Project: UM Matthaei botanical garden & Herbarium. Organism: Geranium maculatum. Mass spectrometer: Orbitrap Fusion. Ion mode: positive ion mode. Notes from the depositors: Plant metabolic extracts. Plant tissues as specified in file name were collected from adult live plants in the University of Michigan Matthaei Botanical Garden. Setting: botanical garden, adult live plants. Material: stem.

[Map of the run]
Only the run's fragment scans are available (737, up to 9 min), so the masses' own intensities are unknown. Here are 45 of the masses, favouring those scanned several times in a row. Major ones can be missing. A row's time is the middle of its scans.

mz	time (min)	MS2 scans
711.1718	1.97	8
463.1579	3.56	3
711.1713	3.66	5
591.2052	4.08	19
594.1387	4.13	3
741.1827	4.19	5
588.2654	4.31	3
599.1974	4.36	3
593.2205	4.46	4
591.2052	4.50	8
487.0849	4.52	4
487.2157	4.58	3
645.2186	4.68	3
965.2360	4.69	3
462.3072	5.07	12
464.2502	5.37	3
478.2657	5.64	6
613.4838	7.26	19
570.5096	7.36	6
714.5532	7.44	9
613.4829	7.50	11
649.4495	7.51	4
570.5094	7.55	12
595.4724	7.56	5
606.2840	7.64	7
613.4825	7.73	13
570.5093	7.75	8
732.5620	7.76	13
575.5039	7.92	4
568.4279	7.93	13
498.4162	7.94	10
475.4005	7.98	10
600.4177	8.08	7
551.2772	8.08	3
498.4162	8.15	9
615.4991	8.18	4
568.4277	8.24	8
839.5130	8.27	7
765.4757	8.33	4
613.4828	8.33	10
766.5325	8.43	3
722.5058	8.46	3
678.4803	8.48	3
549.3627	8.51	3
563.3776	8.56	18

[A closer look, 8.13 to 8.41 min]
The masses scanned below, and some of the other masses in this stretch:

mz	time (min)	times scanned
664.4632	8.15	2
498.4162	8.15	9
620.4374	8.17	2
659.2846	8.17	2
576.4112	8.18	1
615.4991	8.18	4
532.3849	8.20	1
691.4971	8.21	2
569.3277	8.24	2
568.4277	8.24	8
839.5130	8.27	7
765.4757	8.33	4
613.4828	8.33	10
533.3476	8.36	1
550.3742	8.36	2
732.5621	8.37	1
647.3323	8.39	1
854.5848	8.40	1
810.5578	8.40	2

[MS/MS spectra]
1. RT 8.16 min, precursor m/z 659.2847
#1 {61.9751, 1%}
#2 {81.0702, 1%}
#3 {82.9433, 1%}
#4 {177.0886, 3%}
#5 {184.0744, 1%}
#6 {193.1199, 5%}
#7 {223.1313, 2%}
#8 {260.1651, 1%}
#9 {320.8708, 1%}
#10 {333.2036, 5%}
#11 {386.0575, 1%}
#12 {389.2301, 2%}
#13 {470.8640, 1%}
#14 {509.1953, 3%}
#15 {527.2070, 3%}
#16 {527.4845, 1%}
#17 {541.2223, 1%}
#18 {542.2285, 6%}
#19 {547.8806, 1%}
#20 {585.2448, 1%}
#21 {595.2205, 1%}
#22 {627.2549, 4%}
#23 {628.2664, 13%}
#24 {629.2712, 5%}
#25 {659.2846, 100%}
Ion C37H40N4NaO6+, likely [M+Na]+ of C37H40N4O6; structure open. Another ion of the same compound would help confirm this.
Fragment ions: 659.2846 = precursor | 628.2664 = C36H37N4NaO5+• | 585.2448 = C34H34N4NaO4+ loss of C3H6O2 | 527.2070 = C31H28N4NaO3+ | 260.1651 = C16H22NO2+ | 223.1313 = C11H20NaO3+ | 193.1199 = C10H18NaO2+ | 177.0886 = C9H14NaO2+ | 81.0702 = C6H9+

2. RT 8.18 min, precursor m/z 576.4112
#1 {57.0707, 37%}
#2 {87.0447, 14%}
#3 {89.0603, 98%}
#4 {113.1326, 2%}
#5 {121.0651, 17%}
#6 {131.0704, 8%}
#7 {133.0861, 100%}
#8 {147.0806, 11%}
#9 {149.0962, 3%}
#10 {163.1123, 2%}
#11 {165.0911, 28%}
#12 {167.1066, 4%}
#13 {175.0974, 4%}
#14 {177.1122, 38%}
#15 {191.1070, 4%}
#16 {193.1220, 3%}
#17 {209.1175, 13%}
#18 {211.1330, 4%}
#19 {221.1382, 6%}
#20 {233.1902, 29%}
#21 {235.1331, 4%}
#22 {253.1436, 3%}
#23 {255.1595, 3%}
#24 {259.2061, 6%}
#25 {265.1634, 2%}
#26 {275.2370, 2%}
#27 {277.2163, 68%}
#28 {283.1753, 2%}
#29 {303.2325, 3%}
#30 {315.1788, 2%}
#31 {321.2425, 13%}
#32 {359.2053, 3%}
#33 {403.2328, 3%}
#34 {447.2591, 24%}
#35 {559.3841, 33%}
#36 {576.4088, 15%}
[M+NH4]+ of C30H54O9; best candidate, uncertain: Anapoe-X-114, CC(C)(C)CC(C)(C)c1ccc(OCCOCCOCCOCCOCCOCCOCCOCCO)cc1.
Chance of each structure for C30H54O9 [M+NH4]+: Anapoe-X-114, CC(C)(C)CC(C)(C)c1ccc(OCCOCCOCCOCCOCCOCCOCCOCCO)cc1 (0.54) | CCCCCCCCc1ccc(OCCOCCOCCOCCOCCOCCOCCOCCO)cc1 (0.11) | none of these (0.35)
Fragment ions: 576.4088 = precursor | 559.3841 = C30H55O9+ loss of NH3 | 447.2591 = C22H39O9+ | 277.2163 = C18H29O2+ | 259.2061 = C18H27O+ | 233.1902 = C16H25O+ | 221.1382 = C10H21O5+ | 209.1175 = C12H17O3+ | 191.1070 = C12H15O2+ | 177.1122 = C8H17O4+ | 175.0974 = C8H15O4+ | 167.1066 = C10H15O2+ | 165.0911 = C10H13O2+ | 147.0806 = C10H11O+ | 133.0861 = C6H13O3+ | 131.0704 = C6H11O3+ | 121.0651 = C8H9O+ | 89.0603 = C4H9O2+ | 87.0447 = C4H7O2+ | 57.0707 = C4H9+

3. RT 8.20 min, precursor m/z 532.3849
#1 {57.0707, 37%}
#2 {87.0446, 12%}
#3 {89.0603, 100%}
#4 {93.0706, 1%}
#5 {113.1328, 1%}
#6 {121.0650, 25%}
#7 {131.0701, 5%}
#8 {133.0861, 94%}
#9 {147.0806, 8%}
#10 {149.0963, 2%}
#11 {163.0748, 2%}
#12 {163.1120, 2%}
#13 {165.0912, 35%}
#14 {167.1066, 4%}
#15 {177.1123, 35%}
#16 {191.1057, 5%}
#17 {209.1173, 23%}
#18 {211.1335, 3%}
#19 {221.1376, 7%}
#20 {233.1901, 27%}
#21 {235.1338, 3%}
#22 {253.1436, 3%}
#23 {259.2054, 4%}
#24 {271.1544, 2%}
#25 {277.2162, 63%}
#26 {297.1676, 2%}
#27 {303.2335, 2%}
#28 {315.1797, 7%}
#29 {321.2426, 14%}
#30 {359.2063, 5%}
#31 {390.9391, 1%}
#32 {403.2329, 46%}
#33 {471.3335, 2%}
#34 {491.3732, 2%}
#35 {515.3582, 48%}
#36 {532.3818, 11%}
Likely CC(C)(C)CC(C)(C)c1ccc(OCCOCCOCCOCCOCCOCCOCCO)cc1 (C28H50O8, [M+NH4]+). Class: Benzene and substituted derivatives.
Chance of each structure for C28H50O8 [M+NH4]+: CC(C)(C)CC(C)(C)c1ccc(OCCOCCOCCOCCOCCOCCOCCO)cc1 (0.79) | none of these (0.21)
Fragment ions: 532.3818 = precursor | 515.3582 = C28H51O8+ loss of NH3 | 403.2329 = C20H35O8+ from *c1ccc(OCCOCCOCCOCCOCCOCCOCCO)cc1 | 359.2063 = C18H31O7+ | 315.1797 = C16H27O6+ | 277.2162 = C18H29O2+ from *CCOCCOc1ccc(C(C)(C)CC(C)(C)C)cc1 | 259.2054 = C18H27O+ | 233.1901 = C16H25O+ from *CCOc1ccc(C(C)(C)CC(C)(C)C)cc1 | 209.1173 = C12H17O3+ | 165.0912 = C10H13O2+ | 147.0806 = C10H11O+ | 131.0701 = C6H11O3+ | 121.0650 = C8H9O+ | 87.0446 = C4H7O2+ | 57.0707 = C4H9+ from *C(C)(C)C

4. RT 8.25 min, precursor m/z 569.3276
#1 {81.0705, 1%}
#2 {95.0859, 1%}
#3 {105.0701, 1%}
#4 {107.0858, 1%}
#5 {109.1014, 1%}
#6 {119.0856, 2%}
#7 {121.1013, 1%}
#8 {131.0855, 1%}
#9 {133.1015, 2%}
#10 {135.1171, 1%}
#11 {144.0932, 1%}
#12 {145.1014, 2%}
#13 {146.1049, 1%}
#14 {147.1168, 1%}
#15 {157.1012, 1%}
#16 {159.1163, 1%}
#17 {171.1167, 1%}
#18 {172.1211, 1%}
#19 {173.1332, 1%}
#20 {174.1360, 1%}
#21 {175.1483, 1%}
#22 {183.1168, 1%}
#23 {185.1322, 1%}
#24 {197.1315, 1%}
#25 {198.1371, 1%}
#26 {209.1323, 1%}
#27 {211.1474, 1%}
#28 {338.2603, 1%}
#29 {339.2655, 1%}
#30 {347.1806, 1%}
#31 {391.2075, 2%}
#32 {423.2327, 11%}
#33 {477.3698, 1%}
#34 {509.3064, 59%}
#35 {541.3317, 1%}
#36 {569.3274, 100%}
Neutral losses: C2H4O2 to 509.3064. Candidate ion formulas, none certain: C37H45O5+, score 0.24. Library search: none.

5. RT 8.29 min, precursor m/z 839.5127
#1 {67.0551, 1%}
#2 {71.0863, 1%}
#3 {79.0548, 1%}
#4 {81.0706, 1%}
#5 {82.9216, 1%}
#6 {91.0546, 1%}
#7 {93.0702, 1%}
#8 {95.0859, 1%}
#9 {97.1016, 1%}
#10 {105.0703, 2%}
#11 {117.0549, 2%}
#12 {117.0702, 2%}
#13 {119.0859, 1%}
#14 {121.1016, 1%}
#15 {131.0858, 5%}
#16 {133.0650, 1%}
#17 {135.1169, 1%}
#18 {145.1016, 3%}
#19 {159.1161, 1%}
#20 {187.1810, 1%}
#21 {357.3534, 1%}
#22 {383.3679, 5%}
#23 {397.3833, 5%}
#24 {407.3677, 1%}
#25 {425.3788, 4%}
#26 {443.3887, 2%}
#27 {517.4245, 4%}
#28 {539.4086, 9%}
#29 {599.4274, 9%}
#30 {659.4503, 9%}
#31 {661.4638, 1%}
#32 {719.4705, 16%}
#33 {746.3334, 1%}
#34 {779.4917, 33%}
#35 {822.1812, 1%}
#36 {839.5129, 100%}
Neutral losses: C2H4O2 to 779.4917, C6H12O6 to 659.4503. Low-mass fragments fit 145.1016 C11H13+, 131.0858 C10H11+, 117.0702 C9H9+, 117.0549 C5H9O3+, 105.0703 C8H9+. Formula: undetermined. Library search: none.

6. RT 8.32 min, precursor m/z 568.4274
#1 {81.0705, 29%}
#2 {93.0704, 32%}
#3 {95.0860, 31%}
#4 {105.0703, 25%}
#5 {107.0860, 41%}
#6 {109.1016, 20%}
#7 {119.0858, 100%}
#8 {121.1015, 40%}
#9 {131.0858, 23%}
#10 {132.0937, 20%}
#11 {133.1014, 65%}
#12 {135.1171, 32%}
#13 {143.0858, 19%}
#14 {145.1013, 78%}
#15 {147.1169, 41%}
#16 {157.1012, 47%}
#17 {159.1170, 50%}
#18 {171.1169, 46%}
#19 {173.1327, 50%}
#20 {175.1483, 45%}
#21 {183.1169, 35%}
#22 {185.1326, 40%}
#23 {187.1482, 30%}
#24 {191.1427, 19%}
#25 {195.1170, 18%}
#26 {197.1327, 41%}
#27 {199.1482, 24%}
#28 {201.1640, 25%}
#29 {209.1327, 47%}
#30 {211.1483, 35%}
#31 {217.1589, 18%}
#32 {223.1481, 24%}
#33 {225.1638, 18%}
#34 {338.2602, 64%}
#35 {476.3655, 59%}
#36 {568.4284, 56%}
Low-mass fragments fit 173.1327 C13H17+, 171.1169 C13H15+, 159.1170 C12H15+, 157.1012 C12H13+, 147.1169 C11H15+, 145.1013 C11H13+, 143.0858 C11H11+, 135.1171 C10H15+, 133.1014 C10H13+, 131.0858 C10H11+, 121.1015 C9H13+, 119.0858 C9H11+, 109.1016 C8H13+, 107.0860 C8H11+, 105.0703 C8H9+, 95.0860 C7H11+, 93.0704 C7H9+, 81.0705 C6H9+. Candidate ion formulas, none certain: C36H59NO2P+, score 0.14. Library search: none.

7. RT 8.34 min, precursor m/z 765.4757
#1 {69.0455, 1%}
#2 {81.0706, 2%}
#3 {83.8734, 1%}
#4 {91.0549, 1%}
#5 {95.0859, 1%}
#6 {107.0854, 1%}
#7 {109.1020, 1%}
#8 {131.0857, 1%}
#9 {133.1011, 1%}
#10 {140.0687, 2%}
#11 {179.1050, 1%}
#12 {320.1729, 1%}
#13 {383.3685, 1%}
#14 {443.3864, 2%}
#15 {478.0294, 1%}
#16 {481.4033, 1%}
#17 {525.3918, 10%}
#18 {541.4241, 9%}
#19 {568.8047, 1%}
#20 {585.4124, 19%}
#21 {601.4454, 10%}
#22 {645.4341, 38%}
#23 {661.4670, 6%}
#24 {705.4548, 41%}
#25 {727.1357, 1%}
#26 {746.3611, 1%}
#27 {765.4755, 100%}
Ion C40H70NaO12+, likely [M+Na]+ of C40H70O12; structure open. Class: Carboxylic acids and derivatives.
Fragment ions: 765.4755 = precursor | 705.4548 = C38H66NaO10+ loss of C2H4O2 | 585.4124 = C34H58NaO6+ | 525.3918 = C32H54NaO4+ | 443.3864 = C28H52NaO2+

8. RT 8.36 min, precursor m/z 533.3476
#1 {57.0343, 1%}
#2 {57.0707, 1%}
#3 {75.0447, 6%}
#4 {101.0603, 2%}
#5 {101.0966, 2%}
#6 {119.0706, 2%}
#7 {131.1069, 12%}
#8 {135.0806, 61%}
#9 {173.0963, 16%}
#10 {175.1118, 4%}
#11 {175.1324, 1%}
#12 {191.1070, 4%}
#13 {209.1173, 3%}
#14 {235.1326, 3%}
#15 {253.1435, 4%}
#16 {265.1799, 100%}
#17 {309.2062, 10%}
Likely CCCCOCCOCC(O)COc1ccc(C(C)(C)c2ccc(OCC(O)COCCCC)cc2)cc1 (C31H48O7, [M+H]+). Class: Benzene and substituted derivatives.
Chance of each structure for C31H48O7 [M+H]+: CCCCOCCOCC(O)COc1ccc(C(C)(C)c2ccc(OCC(O)COCCCC)cc2)cc1 (0.74) | none of these (0.26)
Fragment ions: 309.2062 = C18H29O4+ from *C(C)(C)c1ccc(OCC(O)COCCOCCCC)cc1 | 265.1799 = C16H25O3+ from *C(C)(C)c1ccc(OCC(O)COCCCC)cc1 | 253.1435 = C14H21O4+ | 175.1118 = C12H15O+ | 173.0963 = C12H13O+ | 135.0806 = C9H11O+ | 131.1069 = C7H15O2+ | 75.0447 = C3H7O2+

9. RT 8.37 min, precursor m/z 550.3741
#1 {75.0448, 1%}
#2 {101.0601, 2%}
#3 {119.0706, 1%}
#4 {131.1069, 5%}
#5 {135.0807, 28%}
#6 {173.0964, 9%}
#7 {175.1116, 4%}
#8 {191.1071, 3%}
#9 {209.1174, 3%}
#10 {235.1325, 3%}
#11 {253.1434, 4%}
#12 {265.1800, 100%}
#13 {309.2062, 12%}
Comes out with scan 8, and the two masses fit one molecule, C31H48O7, as [M+H]+ there and [M+NH4]+ here. [M+NH4]+ of C31H48O7; best candidate, uncertain: CCCCOCCOCC(O)COc1ccc(C(C)(C)c2ccc(OCC(O)COCCCC)cc2)cc1.
Chance of each structure for C31H48O7 [M+NH4]+: CCCCOCCOCC(O)COc1ccc(C(C)(C)c2ccc(OCC(O)COCCCC)cc2)cc1 (0.65) | CC(C)COCCOCC(O)COc1ccc(C(C)(C)c2ccc(OCC(O)COCC(C)C)cc2)cc1 (in silico) (0.03) | none of these (0.32)
Fragment ions: 309.2062 = C18H29O4+ | 265.1800 = C16H25O3+ | 253.1434 = C14H21O4+ | 173.0964 = C12H13O+ | 135.0807 = C9H11O+ | 131.1069 = C7H15O2+

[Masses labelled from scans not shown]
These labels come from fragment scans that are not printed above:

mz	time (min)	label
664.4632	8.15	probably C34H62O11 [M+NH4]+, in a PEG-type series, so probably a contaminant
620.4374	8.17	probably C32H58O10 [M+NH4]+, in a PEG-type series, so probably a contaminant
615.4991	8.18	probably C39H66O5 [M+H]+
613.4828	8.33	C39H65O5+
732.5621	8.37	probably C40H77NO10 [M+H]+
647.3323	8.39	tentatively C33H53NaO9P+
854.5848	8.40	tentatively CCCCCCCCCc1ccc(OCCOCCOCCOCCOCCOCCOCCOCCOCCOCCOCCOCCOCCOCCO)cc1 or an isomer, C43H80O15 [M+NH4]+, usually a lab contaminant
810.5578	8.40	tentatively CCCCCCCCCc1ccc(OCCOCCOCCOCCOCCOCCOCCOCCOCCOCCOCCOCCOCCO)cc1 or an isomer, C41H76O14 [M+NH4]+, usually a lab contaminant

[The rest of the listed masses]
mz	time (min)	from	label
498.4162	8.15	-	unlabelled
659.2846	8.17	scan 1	probably C37H40N4O6 [M+Na]+
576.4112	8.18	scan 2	tentatively Anapoe-X-114, C30H54O9 [M+NH4]+, usually a lab contaminant
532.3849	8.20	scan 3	likely CC(C)(C)CC(C)(C)c1ccc(OCCOCCOCCOCCOCCOCCOCCO)cc1, C28H50O8 [M+NH4]+, usually a lab contaminant
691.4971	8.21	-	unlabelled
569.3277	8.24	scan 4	unlabelled
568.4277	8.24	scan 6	unlabelled
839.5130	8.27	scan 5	unlabelled
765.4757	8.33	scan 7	probably C40H70O12 [M+Na]+
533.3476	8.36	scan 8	likely CCCCOCCOCC(O)COc1ccc(C(C)(C)c2ccc(OCC(O)COCCCC)cc2)cc1, C31H48O7 [M+H]+, usually a lab contaminant
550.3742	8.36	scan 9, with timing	probably [M+NH4]+ of the molecule that gives 533.3476 (C31H48O7), usually a lab contaminant

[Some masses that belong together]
- At 8.36 min, 2 masses probably come from one molecule, likely CCCCOCCOCC(O)COc1ccc(C(C)(C)c2ccc(OCC(O)COCCCC)cc2)cc1 (C31H48O7), usually a lab contaminant: 533.3476 [M+H]+ and 550.3742 [M+NH4]+.